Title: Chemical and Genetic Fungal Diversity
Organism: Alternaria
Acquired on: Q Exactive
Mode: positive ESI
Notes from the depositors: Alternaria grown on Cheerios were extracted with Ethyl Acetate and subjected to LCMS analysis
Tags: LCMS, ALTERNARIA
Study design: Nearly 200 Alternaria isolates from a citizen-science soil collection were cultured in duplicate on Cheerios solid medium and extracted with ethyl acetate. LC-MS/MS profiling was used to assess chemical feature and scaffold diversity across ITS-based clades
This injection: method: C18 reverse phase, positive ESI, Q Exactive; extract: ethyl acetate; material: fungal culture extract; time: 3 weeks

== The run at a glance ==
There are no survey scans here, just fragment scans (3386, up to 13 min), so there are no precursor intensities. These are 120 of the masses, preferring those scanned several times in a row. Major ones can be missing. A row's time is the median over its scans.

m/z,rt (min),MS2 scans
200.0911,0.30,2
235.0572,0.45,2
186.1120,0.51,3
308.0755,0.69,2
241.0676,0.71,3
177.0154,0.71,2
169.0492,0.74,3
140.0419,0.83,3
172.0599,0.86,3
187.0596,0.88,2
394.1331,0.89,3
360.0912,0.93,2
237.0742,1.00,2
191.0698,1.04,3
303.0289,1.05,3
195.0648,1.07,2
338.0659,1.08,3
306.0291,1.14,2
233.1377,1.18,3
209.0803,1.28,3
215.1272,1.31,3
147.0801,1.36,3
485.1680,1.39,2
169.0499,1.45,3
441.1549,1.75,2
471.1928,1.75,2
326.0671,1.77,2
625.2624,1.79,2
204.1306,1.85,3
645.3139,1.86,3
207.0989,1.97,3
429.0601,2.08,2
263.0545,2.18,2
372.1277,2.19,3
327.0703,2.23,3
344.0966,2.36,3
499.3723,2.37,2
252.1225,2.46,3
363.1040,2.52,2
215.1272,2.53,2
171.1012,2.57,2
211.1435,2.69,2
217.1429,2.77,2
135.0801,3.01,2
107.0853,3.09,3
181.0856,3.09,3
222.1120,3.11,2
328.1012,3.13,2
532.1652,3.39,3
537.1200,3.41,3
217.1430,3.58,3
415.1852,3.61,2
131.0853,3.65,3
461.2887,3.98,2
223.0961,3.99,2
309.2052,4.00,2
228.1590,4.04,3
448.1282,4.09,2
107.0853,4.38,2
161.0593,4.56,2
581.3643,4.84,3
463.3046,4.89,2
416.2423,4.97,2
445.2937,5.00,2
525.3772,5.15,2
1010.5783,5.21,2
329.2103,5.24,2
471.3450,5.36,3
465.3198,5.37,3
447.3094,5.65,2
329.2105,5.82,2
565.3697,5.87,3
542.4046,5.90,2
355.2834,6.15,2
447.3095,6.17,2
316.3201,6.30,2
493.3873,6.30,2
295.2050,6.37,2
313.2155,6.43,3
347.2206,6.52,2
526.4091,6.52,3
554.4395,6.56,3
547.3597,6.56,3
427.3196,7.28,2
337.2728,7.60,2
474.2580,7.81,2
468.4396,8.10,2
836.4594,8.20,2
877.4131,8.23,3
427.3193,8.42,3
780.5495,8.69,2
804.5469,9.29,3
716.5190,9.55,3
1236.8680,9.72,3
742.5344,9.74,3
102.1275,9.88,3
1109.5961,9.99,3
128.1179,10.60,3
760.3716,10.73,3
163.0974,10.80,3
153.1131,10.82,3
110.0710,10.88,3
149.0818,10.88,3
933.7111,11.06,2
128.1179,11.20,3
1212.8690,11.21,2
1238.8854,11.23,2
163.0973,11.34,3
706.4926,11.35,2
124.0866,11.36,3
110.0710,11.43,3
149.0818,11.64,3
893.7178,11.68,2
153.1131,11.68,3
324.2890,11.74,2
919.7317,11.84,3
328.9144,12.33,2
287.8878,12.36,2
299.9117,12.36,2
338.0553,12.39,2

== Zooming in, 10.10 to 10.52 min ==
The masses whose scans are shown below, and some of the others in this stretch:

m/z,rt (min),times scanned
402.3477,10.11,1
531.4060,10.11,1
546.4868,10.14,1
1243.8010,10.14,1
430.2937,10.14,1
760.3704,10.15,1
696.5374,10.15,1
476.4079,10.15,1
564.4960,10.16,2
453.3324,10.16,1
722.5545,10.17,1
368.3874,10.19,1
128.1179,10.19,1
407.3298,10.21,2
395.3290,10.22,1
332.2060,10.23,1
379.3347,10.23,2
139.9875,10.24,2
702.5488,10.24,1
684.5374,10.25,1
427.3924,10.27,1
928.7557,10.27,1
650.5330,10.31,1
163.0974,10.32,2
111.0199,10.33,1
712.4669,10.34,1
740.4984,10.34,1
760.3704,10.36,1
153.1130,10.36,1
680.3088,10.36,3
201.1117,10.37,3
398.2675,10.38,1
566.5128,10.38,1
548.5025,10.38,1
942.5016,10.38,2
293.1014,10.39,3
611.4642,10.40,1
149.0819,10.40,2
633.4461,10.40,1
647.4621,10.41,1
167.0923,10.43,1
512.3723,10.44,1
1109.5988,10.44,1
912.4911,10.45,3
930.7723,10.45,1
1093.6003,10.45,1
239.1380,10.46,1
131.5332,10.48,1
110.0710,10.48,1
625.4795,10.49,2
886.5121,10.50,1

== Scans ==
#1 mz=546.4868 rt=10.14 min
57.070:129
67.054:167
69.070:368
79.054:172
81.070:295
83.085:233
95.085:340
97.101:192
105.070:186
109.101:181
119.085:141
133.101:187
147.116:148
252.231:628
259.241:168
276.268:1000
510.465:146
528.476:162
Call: A weak lead: Cer 35:3;O3, C35H65NO4, [M+H-H2O]+. Estimated probability 0.75.
Fragment ions: m/z 528.476 C35H62NO2+ (H2O lost); m/z 510.465 C35H60NO+ (2 H2O lost); m/z 276.268 C19H34N+; m/z 259.241 C19H31+; m/z 252.231 C16H30NO+; m/z 147.116 C11H15+; m/z 133.101 C10H13+; m/z 119.085 C9H11+; m/z 109.101 C8H13+; m/z 105.070 C8H9+; m/z 97.101 C7H13+; m/z 95.085 C7H11+; m/z 83.085 C6H11+; m/z 81.070 C6H9+; m/z 79.054 C6H7+; m/z 69.070 C5H9+; m/z 67.054 C5H7+; m/z 57.070 C4H9+

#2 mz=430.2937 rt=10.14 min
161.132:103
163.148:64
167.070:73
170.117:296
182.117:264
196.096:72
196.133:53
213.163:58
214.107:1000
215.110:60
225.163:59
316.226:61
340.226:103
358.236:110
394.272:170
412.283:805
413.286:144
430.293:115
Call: [M+H]+ of C26H39NO4; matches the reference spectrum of CCC(C)c1c(O)c(C(=O)C2C3C(C)CC(C)CC3C=CC2C2(C)OC2C)c(O)n1C.
Fragment ions: m/z 430.293 C26H40NO4+ (precursor); m/z 412.283 C26H38NO3+ (H2O lost); m/z 394.272 C26H36NO2+ (2 H2O lost); m/z 358.236 C22H32NO3+ (C4H8O lost); m/z 340.226 C22H30NO2+ (C4H10O2 lost); m/z 316.226 C20H30NO2+; m/z 225.163 C17H21+; m/z 214.107 C10H16NO4+; m/z 213.163 C16H21+; m/z 196.133 C11H18NO2+; m/z 196.096 C10H14NO3+; m/z 182.117 C10H16NO2+; m/z 170.117 C9H16NO2+; m/z 163.148 C12H19+; m/z 161.132 C12H17+

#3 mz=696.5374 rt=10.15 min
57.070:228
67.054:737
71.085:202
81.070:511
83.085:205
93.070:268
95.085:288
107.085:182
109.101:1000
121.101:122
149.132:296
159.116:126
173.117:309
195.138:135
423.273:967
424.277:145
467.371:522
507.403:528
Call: Best ion formula, uncertain: C40H74NO8+.
Fragment ions: m/z 507.403 C31H55O5+; m/z 467.371 C28H51O5+; m/z 423.273 C24H39O6+; m/z 195.138 C12H19O2+; m/z 173.117 C9H17O3+; m/z 159.116 C12H15+; m/z 149.132 C11H17+; m/z 109.101 C8H13+; m/z 107.085 C8H11+; m/z 95.085 C7H11+; m/z 93.070 C7H9+; m/z 83.085 C6H11+; m/z 81.070 C6H9+; m/z 71.085 C5H11+; m/z 67.054 C5H7+; m/z 57.070 C4H9+

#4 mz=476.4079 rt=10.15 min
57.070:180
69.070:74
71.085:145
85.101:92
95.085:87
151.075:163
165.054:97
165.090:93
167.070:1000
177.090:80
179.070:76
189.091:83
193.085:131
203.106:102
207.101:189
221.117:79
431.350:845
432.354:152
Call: Best ion formula, uncertain: C30H54NO3+. This spectrum alone may not be enough to confirm it. Estimated probability 0.76.
Fragment ions: m/z 431.350 C28H47O3+ (C2H7N lost); m/z 221.117 C13H17O3+; m/z 207.101 C12H15O3+; m/z 203.106 C13H15O2+; m/z 193.085 C11H13O3+; m/z 189.091 C12H13O2+; m/z 179.070 C10H11O3+; m/z 177.090 C11H13O2+; m/z 167.070 C9H11O3+; m/z 165.090 C10H13O2+; m/z 165.054 C9H9O3+; m/z 151.075 C9H11O2+; m/z 95.085 C7H11+; m/z 85.101 C6H13+; m/z 71.085 C5H11+; m/z 69.070 C5H9+; m/z 57.070 C4H9+

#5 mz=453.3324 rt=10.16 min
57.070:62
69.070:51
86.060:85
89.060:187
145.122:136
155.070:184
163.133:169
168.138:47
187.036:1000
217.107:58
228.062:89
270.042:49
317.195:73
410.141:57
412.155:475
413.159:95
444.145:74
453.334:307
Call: C28H46NaO3+; most likely C28H46O3 as [M+Na]+. No structure assigned. Another ion of the same compound would help confirm this. Estimated probability 0.71.
Fragment ions: m/z 453.334 C28H46NaO3+ (precursor); m/z 187.036 C9H8NaO3+; m/z 163.133 C8H19O3+; m/z 155.070 C8H11O3+; m/z 145.122 C8H17O2+; m/z 69.070 C5H9+; m/z 57.070 C4H9+

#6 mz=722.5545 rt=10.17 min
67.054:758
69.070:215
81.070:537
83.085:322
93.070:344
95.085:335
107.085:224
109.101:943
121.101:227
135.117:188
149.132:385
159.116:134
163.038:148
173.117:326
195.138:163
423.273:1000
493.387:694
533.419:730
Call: Best ion formula, uncertain: C42H76NO8+.
Fragment ions: m/z 533.419 C33H57O5+; m/z 493.387 C30H53O5+; m/z 423.273 C24H39O6+; m/z 195.138 C12H19O2+; m/z 173.117 C9H17O3+; m/z 163.038 C9H7O3+; m/z 159.116 C12H15+; m/z 149.132 C11H17+; m/z 135.117 C10H15+; m/z 109.101 C8H13+; m/z 107.085 C8H11+; m/z 95.085 C7H11+; m/z 93.070 C7H9+; m/z 83.085 C6H11+; m/z 81.070 C6H9+; m/z 69.070 C5H9+; m/z 67.054 C5H7+

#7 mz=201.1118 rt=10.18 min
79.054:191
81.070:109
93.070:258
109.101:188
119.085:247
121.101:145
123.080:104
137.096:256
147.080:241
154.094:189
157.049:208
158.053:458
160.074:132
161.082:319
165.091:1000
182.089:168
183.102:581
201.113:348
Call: C10H17O4+; most likely C10H16O4 as [M+H]+. No structure assigned. Estimated probability 0.93.
Fragment ions: m/z 201.113 C10H17O4+ (precursor); m/z 183.102 C10H15O3+ (H2O lost); m/z 165.091 C10H13O2+ (2 H2O lost); m/z 157.049 C7H9O4+ (C3H8 lost); m/z 147.080 C10H11O+ (3 H2O lost); m/z 137.096 C9H13O+ (CH2O2 + H2O lost); m/z 123.080 C8H11O+ (C2H6O3 lost); m/z 119.085 C9H11+; m/z 109.101 C8H13+ (C2H4O4 lost); m/z 93.070 C7H9+; m/z 81.070 C6H9+; m/z 79.054 C6H7+

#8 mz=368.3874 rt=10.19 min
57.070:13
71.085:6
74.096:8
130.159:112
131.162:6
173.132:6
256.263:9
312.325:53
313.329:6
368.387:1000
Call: [M+H]+ of C24H49NO; a weak lead is N,N-dibutylhexadecanamide, CCCCCCCCCCCCCCCC(=O)N(CCCC)CCCC or something close to it. Estimated probability 0.51. Class: Fatty Acyls.
Fragment ions: m/z 368.387 C24H50NO+ (precursor); m/z 312.325 C20H42NO+ (C4H8 lost); m/z 256.263 C16H34NO+; m/z 130.159 C8H20N+; m/z 74.096 C4H12N+; m/z 71.085 C5H11+; m/z 57.070 C4H9+

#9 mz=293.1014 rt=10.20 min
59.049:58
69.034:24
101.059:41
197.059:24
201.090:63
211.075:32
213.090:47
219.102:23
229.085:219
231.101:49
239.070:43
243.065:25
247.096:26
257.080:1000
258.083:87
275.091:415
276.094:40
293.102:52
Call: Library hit: Altenuene; C15H16O6; [M+H]+; CC12CC(O)C(O)C=C1c1cc(OC)cc(O)c1C(=O)O2.
Fragment ions: m/z 293.102 C15H17O6+ (precursor); m/z 275.091 C15H15O5+ (H2O lost); m/z 257.080 C15H13O4+ (2 H2O lost); m/z 247.096 C14H15O4+ (CH2O2 lost); m/z 239.070 C15H11O3+ (3 H2O lost); m/z 231.101 C14H15O3+ (CH2O3 lost); m/z 229.085 C14H13O3+ (CH2O2 + H2O lost); m/z 219.102 C13H15O3+ (C2H2O3 lost); m/z 213.090 C14H13O2+ (CH4O4 lost); m/z 69.034 C4H5O+

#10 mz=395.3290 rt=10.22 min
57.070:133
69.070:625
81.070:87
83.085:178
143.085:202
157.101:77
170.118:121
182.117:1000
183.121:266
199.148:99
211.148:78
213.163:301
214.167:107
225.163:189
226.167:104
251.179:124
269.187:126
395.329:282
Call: Ion formula C28H43O+; adduct and structure open. Estimated probability 0.99.
Possible structures for C28H42O [M+H]+ (probability): CC(C)C(C)C=CC(C)C1CC=C2C3=C(CCC21C)C1(C)CCC(O)CC1=CC3: 31%; not listed: 69%
Fragment ions: m/z 395.329 C28H43O+ (precursor); m/z 251.179 C19H23+; m/z 225.163 C17H21+; m/z 213.163 C16H21+; m/z 211.148 C16H19+; m/z 199.148 C15H19+; m/z 157.101 C12H13+; m/z 143.085 C11H11+; m/z 83.085 C6H11+; m/z 81.070 C6H9+; m/z 69.070 C5H9+; m/z 57.070 C4H9+

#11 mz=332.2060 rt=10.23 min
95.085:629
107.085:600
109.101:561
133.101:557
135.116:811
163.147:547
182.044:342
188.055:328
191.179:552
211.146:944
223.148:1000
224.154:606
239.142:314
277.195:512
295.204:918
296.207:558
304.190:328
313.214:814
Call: Best ion formula, uncertain: C16H30NO6+. A better scan would help confirm this. Estimated probability 0.79.
Fragment ions: m/z 191.179 C14H23+; m/z 188.055 C7H10NO5+; m/z 182.044 C8H8NO4+; m/z 163.147 C12H19+; m/z 135.116 C10H15+; m/z 133.101 C10H13+; m/z 109.101 C8H13+; m/z 107.085 C8H11+; m/z 95.085 C7H11+

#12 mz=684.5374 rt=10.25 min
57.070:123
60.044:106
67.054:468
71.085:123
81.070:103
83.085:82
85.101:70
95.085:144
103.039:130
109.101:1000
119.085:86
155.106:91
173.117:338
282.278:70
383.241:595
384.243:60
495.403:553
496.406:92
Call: Best ion formula, uncertain: C39H74NO8+.
Fragment ions: m/z 495.403 C30H55O5+; m/z 383.241 C21H35O6+; m/z 282.278 C18H36NO+; m/z 173.117 C9H17O3+; m/z 155.106 C9H15O2+; m/z 119.085 C9H11+; m/z 109.101 C8H13+; m/z 103.039 C4H7O3+; m/z 95.085 C7H11+; m/z 85.101 C6H13+; m/z 83.085 C6H11+; m/z 81.070 C6H9+; m/z 71.085 C5H11+; m/z 67.054 C5H7+; m/z 57.070 C4H9+

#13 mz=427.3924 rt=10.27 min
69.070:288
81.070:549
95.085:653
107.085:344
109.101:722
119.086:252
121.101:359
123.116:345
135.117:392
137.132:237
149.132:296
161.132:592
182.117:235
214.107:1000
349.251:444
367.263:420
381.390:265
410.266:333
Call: Ion formula C30H51O+; adduct and structure open. Estimated probability 1.00.
Possible structures for C30H50O [M+H]+ (probability): obtusifoliol, C=C(CCC(C)C1CCC2(C)C3=C(CCC12C)C1(C)CCC(O)C(C)C1CC3)C(C)C: 10%; Friedelin, CC1C(=O)CCC2C1(C)CCC1C2(C)CCC2(C)C3CC(C)(C)CCC3(C)CCC12C: 6%; 3-Epilupeol, C=C(C)C1CCC2(C)CCC3(C)C(CCC4C5(C)CCC(O)C(C)(C)C5CCC43C)C12: 5%; not listed: 79%
Fragment ions: m/z 161.132 C12H17+; m/z 149.132 C11H17+; m/z 137.132 C10H17+; m/z 135.117 C10H15+; m/z 123.116 C9H15+; m/z 119.086 C9H11+; m/z 109.101 C8H13+; m/z 107.085 C8H11+; m/z 95.085 C7H11+; m/z 81.070 C6H9+; m/z 69.070 C5H9+

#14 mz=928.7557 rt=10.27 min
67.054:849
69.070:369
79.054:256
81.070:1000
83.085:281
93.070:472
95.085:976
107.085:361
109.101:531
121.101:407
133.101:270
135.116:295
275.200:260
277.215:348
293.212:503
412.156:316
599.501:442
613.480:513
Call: Best ion formula, uncertain: C57H102NO8+. Estimated probability 0.88.
Fragment ions: m/z 613.480 C39H65O5+; m/z 599.501 C39H67O4+; m/z 293.212 C21H27N+•; m/z 277.215 C18H29O2+; m/z 275.200 C18H27O2+; m/z 135.116 C10H15+; m/z 133.101 C10H13+; m/z 109.101 C8H13+; m/z 107.085 C8H11+; m/z 95.085 C7H11+; m/z 93.070 C7H9+; m/z 83.085 C6H11+; m/z 81.070 C6H9+; m/z 79.054 C6H7+; m/z 69.070 C5H9+; m/z 67.054 C5H7+

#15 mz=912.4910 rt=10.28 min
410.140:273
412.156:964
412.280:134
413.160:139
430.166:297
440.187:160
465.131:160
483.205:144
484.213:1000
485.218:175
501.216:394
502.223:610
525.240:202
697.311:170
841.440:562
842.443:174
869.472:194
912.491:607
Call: No formula scored well. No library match.

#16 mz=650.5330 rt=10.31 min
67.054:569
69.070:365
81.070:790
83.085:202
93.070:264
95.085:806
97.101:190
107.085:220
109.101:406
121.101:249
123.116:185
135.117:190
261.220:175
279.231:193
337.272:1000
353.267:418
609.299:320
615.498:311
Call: Best ion formula, uncertain: C39H72NO6+.
Fragment ions: m/z 615.498 C39H67O5+ (H2O + NH3 lost); m/z 353.267 C21H37O4+; m/z 337.272 C21H37O3+; m/z 279.231 C18H31O2+; m/z 261.220 C18H29O+; m/z 135.117 C10H15+; m/z 123.116 C9H15+; m/z 109.101 C8H13+; m/z 107.085 C8H11+; m/z 97.101 C7H13+; m/z 95.085 C7H11+; m/z 93.070 C7H9+; m/z 83.085 C6H11+; m/z 81.070 C6H9+; m/z 69.070 C5H9+; m/z 67.054 C5H7+

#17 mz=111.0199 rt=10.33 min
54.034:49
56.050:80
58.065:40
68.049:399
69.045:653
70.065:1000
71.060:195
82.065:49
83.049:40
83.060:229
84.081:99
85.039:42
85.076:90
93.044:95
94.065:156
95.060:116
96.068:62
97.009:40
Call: No formula scored well. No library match.

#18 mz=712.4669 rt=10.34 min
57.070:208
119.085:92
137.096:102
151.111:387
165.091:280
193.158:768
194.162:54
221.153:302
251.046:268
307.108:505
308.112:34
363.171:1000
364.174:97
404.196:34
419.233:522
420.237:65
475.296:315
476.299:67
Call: Fragments with one fitting formula: 151.111 C10H15O+, 137.096 C9H13O+, 119.085 C9H11+, 57.070 C4H9+. Formula candidates: C42H67NO6P+ 0.17. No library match.

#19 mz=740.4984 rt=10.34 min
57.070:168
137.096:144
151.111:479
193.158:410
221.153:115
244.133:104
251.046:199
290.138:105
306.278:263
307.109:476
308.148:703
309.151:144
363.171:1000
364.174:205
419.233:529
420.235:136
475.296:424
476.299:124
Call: Fragments with one fitting formula: 151.111 C10H15O+, 137.096 C9H13O+, 57.070 C4H9+. Formula candidates: C44H71NO6P+ 0.22. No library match.

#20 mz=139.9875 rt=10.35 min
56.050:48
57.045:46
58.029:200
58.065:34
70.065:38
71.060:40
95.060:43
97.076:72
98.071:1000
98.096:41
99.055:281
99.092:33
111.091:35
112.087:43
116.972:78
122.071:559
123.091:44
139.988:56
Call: No formula scored well. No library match.

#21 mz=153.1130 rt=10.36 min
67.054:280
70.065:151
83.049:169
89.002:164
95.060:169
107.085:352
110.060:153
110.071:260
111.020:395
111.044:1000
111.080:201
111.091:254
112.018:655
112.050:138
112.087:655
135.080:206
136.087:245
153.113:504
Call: Ion formula C7H13N4+; adduct and structure open.

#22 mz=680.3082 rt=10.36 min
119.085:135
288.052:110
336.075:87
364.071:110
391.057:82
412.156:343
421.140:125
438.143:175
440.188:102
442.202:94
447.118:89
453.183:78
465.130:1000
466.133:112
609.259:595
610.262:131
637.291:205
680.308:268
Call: Fragments with one fitting formula: 119.085 C9H11+. No formula scored well. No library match.

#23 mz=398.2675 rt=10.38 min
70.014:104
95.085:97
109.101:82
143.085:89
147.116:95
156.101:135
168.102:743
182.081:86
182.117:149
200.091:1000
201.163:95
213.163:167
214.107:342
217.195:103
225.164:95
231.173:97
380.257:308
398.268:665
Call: Best ion formula, uncertain: C25H36NO3+. Estimated probability 0.59.
Possible structures (probability): CC1CC(C)C2C(C=CC(C3(C)OC3C)C2C(=O)C2=C(O)C(C(C)C)N(C)C2=O)C1 as [M+H-H2O]+: 14%; CC=C(C)C1C(C)=CC2C=CCC(C)C2C1C(O)=C1C(=O)C(C(C)C)N(C)C1=O as [M+H]+ (in silico): 4%; not listed: 82%
Fragment ions: m/z 398.268 C25H36NO3+ (precursor); m/z 380.257 C25H34NO2+ (H2O lost); m/z 231.173 C16H23O+; m/z 217.195 C16H25+; m/z 213.163 C16H21+; m/z 201.163 C15H21+; m/z 182.117 C10H16NO2+; m/z 182.081 C9H12NO3+; m/z 168.102 C9H14NO2+; m/z 156.101 C8H14NO2+; m/z 147.116 C11H15+; m/z 143.085 C11H11+; m/z 109.101 C8H13+; m/z 95.085 C7H11+

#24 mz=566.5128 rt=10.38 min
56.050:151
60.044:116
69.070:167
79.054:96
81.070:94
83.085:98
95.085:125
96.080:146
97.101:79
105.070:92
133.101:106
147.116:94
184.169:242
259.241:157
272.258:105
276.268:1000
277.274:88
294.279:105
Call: Likely the lipid Cer 35:2;O3 (C35H67NO4, [M+H]+). Estimated probability 0.78.
Fragment ions: m/z 294.279 C19H36NO+; m/z 276.268 C19H34N+; m/z 272.258 C16H34NO2+; m/z 259.241 C19H31+; m/z 184.169 C11H22NO+; m/z 147.116 C11H15+; m/z 133.101 C10H13+; m/z 105.070 C8H9+; m/z 97.101 C7H13+; m/z 96.080 C6H10N+; m/z 95.085 C7H11+; m/z 83.085 C6H11+; m/z 81.070 C6H9+; m/z 79.054 C6H7+; m/z 69.070 C5H9+; m/z 60.044 C2H6NO+; m/z 56.050 C3H6N+

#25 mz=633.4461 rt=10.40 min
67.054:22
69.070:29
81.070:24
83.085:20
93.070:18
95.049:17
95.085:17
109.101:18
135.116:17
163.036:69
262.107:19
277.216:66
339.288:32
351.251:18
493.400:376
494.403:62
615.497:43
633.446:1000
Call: Best ion formula, uncertain: C39H62NaO5+. A better scan would help confirm this. Estimated probability 0.67.
Fragment ions: m/z 633.446 C39H62NaO5+ (precursor); m/z 493.400 C32H54NaO2+; m/z 351.251 C21H35O4+; m/z 339.288 C21H39O3+; m/z 277.216 C18H29O2+; m/z 163.036 C7H8NaO3+; m/z 135.116 C10H15+; m/z 109.101 C8H13+; m/z 95.085 C7H11+; m/z 95.049 C6H7O+; m/z 93.070 C7H9+; m/z 83.085 C6H11+; m/z 81.070 C6H9+; m/z 69.070 C5H9+; m/z 67.054 C5H7+

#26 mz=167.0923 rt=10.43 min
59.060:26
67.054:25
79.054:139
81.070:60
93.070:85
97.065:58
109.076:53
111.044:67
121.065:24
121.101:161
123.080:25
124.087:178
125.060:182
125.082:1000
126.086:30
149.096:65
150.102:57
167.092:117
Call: C7H11N4O+; most likely C7H10N4O as [M+H]+. No structure assigned. Estimated probability 0.77.
Fragment ions: m/z 167.092 C7H11N4O+ (precursor); m/z 125.082 C5H9N4+ (C2H2O lost); m/z 124.087 C6H10N3+ (HNCO lost); m/z 109.076 C6H9N2+ (CH2N2O lost)

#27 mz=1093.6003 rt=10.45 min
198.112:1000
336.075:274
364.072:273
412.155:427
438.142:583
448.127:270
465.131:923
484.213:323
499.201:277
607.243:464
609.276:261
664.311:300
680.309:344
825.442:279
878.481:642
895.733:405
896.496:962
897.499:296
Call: No formula scored well. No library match.

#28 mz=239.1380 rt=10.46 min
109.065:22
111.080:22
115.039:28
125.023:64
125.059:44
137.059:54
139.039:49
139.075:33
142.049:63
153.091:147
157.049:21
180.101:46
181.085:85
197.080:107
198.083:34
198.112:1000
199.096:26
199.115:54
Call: Best ion formula, uncertain: C12H19N2O3+. Estimated probability 0.87.
Fragment ions: m/z 198.112 C10H16NO3+ (C2H3N lost); m/z 181.085 C10H13O3+ (C2H6N2 lost); m/z 180.101 C10H14NO2+ (C2H5NO lost); m/z 153.091 C9H13O2+ (C3H6N2O lost); m/z 142.049 C6H8NO3+ (C6H11N lost); m/z 139.039 C7H7O3+; m/z 137.059 C8H9O2+; m/z 125.059 C7H9O2+; m/z 125.023 C6H5O3+

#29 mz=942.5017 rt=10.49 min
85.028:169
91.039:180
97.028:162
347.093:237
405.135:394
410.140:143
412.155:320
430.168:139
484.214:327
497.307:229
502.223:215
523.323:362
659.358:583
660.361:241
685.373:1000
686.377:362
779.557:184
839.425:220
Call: Fragments with one fitting formula: 97.028 C5H5O2+, 91.039 C3H7O3+, 85.028 C4H5O2+. No formula scored well. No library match.

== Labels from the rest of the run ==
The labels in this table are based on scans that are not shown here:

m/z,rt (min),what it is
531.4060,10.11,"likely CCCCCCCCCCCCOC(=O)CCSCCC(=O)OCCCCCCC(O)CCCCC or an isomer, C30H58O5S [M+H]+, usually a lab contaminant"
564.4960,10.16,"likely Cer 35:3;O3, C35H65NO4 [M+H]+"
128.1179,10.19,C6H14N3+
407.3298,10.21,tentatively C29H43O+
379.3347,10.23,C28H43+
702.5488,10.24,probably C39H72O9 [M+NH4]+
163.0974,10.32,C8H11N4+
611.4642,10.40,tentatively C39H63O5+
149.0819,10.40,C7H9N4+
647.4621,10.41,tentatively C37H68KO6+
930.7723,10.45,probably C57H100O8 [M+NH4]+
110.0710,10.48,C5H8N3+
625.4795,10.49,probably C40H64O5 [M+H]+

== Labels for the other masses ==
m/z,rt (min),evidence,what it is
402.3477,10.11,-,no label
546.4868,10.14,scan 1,"tentatively Cer 35:3;O3, C35H65NO4 [M+H-H2O]+"
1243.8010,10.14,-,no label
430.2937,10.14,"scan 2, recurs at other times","putatively CCC(C)c1c(O)c(C(=O)C2C3C(C)CC(C)CC3C=CC2C2(C)OC2C)c(O)n1C, C26H39NO4 [M+H]+ (perhaps background, or a peak's tail)"
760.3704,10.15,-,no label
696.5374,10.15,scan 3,tentatively C40H74NO8+
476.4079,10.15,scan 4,tentatively C30H54NO3+
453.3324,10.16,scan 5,probably C28H46O3 [M+Na]+
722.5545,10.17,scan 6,tentatively C42H76NO8+
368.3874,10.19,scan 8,"tentatively N,N-dibutylhexadecanamide or an isomer, C24H49NO [M+H]+, usually a lab contaminant"
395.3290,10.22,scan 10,C28H43O+
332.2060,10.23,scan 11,tentatively C16H30NO6+
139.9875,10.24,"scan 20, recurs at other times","no label (perhaps background, or a peak's tail)"
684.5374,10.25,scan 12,tentatively C39H74NO8+
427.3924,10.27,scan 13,C30H51O+
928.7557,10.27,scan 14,tentatively C57H102NO8+
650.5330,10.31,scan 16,tentatively C39H72NO6+
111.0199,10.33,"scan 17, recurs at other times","no label (perhaps background, or a peak's tail)"
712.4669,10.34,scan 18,no label
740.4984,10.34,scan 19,no label
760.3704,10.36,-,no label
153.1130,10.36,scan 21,probably C7H13N4+
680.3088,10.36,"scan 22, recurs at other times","no label (perhaps background, or a peak's tail)"
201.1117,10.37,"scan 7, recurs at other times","probably C10H16O4 [M+H]+ (perhaps background, or a peak's tail)"
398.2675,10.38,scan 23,tentatively C25H36NO3+
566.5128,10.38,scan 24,"likely Cer 35:2;O3, C35H67NO4 [M+H]+"
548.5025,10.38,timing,probably [M+H-H2O]+ of the molecule that gives 566.5128 (likely Cer 35:2;O3)
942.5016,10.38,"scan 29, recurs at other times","no label (perhaps background, or a peak's tail)"
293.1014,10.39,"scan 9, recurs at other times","putatively Altenuene, C15H16O6 [M+H]+ (perhaps background, or a peak's tail)"
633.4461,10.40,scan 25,tentatively C39H62NaO5+
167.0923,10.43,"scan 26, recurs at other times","probably C7H10N4O [M+H]+ (perhaps background, or a peak's tail)"
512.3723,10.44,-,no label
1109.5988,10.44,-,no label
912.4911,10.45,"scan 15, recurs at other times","no label (perhaps background, or a peak's tail)"
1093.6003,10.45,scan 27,no label
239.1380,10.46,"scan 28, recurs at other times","tentatively C12H19N2O3+ (perhaps background, or a peak's tail)"
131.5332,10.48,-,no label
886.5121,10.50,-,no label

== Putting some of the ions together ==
- At 10.38 min, 2 masses probably come from one molecule, likely Cer 35:2;O3 (C35H67NO4): 566.5128 [M+H]+ and 548.5025 [M+H-H2O]+.